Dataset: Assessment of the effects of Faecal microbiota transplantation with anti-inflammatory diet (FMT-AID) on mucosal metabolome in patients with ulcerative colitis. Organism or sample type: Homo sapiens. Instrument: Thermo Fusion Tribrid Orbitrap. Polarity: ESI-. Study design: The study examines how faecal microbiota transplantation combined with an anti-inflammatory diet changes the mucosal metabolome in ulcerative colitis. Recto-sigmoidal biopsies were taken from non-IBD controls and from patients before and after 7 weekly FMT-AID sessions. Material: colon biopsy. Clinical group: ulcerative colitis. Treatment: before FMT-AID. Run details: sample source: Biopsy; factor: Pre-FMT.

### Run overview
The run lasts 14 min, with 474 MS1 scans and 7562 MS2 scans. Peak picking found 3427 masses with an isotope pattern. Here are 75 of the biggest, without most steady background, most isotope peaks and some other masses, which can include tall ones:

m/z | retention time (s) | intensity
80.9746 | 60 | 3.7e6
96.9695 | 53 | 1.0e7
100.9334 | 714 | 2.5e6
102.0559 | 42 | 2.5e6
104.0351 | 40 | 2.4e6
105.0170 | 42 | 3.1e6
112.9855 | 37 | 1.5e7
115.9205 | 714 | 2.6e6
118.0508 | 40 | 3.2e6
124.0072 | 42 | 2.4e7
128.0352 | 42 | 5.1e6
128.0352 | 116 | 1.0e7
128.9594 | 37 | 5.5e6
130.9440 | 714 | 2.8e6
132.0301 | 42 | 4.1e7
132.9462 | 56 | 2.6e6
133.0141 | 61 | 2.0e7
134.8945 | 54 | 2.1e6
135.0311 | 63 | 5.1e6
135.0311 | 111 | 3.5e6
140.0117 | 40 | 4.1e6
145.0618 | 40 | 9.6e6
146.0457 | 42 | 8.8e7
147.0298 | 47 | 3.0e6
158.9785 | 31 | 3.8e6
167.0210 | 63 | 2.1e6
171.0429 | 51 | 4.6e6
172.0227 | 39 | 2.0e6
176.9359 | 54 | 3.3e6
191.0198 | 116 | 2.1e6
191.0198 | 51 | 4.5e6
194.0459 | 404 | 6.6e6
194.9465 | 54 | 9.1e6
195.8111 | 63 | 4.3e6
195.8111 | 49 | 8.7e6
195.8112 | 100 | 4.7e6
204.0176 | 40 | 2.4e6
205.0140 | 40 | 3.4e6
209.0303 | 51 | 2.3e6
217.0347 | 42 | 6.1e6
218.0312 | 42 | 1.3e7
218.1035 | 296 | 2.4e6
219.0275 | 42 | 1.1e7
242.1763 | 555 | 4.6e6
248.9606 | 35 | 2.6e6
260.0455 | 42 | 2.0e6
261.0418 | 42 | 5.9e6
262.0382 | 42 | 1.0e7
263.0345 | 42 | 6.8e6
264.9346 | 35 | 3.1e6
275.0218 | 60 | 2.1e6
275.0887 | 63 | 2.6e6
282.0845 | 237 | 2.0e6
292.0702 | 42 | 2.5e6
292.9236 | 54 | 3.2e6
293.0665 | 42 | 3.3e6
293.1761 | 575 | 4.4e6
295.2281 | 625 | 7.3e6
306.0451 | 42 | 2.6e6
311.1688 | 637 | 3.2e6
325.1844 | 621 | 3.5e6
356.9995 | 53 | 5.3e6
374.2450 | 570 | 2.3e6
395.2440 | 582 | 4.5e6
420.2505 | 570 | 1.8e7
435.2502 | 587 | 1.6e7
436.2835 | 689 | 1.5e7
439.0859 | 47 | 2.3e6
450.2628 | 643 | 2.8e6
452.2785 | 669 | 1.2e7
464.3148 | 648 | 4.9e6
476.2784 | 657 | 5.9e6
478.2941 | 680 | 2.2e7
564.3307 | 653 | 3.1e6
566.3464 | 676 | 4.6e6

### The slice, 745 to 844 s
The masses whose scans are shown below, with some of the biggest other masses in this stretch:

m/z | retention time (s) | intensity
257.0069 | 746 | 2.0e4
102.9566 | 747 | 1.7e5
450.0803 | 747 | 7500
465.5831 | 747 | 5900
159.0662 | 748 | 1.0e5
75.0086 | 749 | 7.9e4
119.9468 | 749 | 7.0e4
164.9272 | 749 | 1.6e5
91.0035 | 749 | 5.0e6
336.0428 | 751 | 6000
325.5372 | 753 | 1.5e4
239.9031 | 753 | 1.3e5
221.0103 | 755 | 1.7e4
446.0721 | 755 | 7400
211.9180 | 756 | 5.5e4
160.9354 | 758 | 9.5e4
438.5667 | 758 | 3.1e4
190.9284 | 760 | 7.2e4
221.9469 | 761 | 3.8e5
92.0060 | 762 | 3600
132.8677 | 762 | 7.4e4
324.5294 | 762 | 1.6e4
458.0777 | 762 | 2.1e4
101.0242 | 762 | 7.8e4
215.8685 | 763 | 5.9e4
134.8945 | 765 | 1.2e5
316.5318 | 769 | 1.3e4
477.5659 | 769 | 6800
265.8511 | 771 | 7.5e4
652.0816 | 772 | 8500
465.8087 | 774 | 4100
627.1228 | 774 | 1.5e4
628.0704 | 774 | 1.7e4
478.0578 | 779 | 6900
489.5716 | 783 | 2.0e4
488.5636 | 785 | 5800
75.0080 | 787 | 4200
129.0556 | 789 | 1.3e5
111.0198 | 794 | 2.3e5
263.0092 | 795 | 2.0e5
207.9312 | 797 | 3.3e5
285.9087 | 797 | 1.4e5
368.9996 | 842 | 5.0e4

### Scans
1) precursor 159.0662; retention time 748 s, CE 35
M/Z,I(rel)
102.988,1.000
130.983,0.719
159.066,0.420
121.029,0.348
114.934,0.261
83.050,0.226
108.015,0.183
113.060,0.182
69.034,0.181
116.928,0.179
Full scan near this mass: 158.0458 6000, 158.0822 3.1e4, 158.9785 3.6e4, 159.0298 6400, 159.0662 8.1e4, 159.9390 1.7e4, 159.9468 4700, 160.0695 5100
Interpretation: Composition C7H11O4-; not identified further. This scan alone may not settle the call. Much of the strong signal is not assigned to this ion.

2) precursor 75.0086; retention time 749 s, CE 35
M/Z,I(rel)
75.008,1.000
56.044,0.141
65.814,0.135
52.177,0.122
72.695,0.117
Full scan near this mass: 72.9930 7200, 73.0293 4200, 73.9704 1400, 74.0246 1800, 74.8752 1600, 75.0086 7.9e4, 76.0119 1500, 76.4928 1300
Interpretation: Composition C2H3O3-; not identified further. May be an in-source fragment.

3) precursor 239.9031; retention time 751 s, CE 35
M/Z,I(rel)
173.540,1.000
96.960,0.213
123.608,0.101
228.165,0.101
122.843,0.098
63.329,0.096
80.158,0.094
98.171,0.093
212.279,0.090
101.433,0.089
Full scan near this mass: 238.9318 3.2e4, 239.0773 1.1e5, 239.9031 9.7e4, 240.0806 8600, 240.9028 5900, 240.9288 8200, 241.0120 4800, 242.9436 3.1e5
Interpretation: Reads as inorganic or metal-containing ion. This scan alone may not settle the call.

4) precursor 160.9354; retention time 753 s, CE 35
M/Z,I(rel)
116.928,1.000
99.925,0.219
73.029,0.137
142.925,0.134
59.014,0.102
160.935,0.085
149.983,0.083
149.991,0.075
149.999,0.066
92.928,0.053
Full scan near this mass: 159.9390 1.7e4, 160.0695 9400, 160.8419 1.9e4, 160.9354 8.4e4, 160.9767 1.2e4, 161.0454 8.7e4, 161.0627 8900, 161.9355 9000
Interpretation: Reads as inorganic or metal-containing ion. The spectrum may be mixed.

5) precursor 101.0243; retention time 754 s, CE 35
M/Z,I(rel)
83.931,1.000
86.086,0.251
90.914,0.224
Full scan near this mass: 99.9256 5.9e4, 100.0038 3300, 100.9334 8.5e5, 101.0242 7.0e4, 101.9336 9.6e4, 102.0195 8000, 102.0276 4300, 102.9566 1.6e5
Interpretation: Ion formula probably C4H5O3-. May be an in-source fragment. The spectrum may be mixed.

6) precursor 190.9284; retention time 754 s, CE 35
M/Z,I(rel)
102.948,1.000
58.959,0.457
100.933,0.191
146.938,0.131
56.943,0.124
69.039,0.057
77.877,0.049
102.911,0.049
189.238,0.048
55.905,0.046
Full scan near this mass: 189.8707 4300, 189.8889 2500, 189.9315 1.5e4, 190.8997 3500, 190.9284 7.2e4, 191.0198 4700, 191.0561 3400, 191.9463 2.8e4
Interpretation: Reads as inorganic or metal-containing ion.

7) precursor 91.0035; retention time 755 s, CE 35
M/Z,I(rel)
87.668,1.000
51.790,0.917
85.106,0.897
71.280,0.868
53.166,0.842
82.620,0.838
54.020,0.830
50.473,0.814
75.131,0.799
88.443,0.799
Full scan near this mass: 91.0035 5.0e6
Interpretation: Ion formula probably C2H3O4-. May be an in-source fragment. Much of the strong signal is not assigned to this ion.

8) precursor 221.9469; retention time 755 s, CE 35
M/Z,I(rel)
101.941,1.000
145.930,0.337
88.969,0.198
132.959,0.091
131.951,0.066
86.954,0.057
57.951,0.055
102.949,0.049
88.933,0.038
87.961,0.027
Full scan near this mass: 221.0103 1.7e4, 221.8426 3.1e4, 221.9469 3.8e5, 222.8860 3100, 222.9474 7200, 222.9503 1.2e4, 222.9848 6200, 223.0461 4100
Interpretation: Reads as inorganic or metal-containing ion.

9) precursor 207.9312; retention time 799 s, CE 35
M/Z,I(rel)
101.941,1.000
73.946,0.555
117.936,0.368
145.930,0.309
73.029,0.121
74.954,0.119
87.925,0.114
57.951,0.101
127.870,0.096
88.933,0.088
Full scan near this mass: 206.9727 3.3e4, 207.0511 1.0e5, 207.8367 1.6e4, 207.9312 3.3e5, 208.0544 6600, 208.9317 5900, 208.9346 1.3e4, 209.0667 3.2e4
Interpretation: Reads as inorganic or metal-containing ion.

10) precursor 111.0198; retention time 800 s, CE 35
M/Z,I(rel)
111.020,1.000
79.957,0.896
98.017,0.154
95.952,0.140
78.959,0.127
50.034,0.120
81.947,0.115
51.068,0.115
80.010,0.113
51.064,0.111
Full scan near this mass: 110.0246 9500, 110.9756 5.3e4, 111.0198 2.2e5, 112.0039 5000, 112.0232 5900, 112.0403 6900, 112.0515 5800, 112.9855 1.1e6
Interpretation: Reads as inorganic or metal-containing ion.

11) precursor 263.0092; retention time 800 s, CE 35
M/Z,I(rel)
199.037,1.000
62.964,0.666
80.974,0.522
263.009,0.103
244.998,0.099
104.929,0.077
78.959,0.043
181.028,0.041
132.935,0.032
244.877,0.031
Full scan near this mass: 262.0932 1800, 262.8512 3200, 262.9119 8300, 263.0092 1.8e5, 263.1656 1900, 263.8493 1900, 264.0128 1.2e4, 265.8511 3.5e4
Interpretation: Fragment formulas: 244.998 C5H11O7P2-, 80.974 H2O3P-. Ion formula probably C5H13O8P2-.

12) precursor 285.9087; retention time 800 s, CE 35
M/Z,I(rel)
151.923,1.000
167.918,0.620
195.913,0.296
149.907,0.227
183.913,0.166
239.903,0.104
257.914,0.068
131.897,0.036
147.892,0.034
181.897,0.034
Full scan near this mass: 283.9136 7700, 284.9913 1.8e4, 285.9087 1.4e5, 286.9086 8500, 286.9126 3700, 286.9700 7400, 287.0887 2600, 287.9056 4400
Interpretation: Reads as inorganic or metal-containing ion.

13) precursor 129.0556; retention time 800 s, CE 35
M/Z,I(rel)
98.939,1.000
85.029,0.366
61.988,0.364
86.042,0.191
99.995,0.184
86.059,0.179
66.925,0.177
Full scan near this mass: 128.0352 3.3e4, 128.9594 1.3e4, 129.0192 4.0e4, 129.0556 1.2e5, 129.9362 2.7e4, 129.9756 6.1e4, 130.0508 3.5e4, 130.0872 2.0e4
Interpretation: Ion formula probably C6H9O3-. Much of the strong signal is not assigned to this ion.

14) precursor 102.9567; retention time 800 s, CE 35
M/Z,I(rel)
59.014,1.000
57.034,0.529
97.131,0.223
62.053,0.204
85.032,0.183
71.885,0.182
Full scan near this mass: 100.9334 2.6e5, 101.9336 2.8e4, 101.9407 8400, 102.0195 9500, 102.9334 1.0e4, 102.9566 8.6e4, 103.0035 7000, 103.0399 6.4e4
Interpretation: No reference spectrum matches. Formula: undetermined. The spectrum may be mixed.

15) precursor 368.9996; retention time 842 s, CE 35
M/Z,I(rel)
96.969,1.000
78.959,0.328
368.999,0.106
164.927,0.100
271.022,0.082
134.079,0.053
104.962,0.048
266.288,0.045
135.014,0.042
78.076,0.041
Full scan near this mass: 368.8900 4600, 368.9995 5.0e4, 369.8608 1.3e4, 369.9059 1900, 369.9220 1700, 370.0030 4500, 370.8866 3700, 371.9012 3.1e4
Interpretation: Fragment formulas: 271.022 C7H12O9P-, 96.969 H2O4P-, 78.959 O3P-. Likely formula C7H16O13P2 ([M-H]-, ion C7H15O13P2-). Likely class: Organooxygen compounds.
Chance of each structure for C7H16O13P2 [M-H]-: sedoheptulose 1,7-bisphosphate, O=C(COP(=O)(O)O)C(O)C(O)C(O)C(O)COP(=O)(O)O (15%) | O=P(O)(O)OCC1OC(O)(COP(=O)(O)O)C(O)C(O)C1O (in silico) (9%) | O=C(CO)C(O)C(O)C(O)C(O)COP(=O)(O)OP(=O)(O)O (6%) | glycero-manno-heptose 1,7-bisphosphate, O=P(O)(O)OCC(O)C1OC(OP(=O)(O)O)C(O)C(O)C1O (4%) | something else (66%)

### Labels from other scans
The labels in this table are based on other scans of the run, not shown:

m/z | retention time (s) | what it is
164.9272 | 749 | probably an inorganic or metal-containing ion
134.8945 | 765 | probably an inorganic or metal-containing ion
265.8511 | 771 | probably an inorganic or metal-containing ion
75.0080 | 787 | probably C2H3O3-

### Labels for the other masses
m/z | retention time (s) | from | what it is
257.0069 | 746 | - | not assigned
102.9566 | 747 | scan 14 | not assigned
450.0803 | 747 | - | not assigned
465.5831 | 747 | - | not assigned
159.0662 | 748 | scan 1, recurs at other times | probably C7H11O4- (the spectrum may be mixed) (perhaps background, or a peak's tail)
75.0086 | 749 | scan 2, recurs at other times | probably C2H3O3- (perhaps background, or a peak's tail)
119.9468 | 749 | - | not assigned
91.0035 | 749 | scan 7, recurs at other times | tentatively C2H3O4- (the spectrum may be mixed) (perhaps background, or a peak's tail)
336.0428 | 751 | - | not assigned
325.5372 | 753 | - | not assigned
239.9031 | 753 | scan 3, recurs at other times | probably an inorganic or metal-containing ion (perhaps background, or a peak's tail)
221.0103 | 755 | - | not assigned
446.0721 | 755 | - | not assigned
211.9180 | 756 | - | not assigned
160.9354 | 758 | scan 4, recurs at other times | probably an inorganic or metal-containing ion (perhaps background, or a peak's tail)
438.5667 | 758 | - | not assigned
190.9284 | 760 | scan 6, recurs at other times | probably an inorganic or metal-containing ion (perhaps background, or a peak's tail)
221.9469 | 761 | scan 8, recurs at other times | probably an inorganic or metal-containing ion (perhaps background, or a peak's tail)
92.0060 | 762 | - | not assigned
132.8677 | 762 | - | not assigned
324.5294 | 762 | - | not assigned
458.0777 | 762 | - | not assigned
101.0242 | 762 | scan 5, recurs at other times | tentatively C4H5O3- (the spectrum may be mixed) (perhaps background, or a peak's tail)
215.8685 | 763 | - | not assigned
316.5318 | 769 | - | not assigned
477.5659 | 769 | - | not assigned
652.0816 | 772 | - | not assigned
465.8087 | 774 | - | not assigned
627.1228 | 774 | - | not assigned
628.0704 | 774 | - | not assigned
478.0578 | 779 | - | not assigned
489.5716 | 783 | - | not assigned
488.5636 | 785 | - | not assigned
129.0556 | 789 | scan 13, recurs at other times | tentatively C6H9O3- (the spectrum may be mixed) (perhaps background, or a peak's tail)
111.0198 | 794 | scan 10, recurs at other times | probably an inorganic or metal-containing ion (perhaps background, or a peak's tail)
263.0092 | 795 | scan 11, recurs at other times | tentatively C5H13O8P2- (perhaps background, or a peak's tail)
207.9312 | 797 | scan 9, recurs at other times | probably an inorganic or metal-containing ion (perhaps background, or a peak's tail)
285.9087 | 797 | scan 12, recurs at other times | probably an inorganic or metal-containing ion (perhaps background, or a peak's tail)
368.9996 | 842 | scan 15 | probably C7H16O13P2 [M-H]-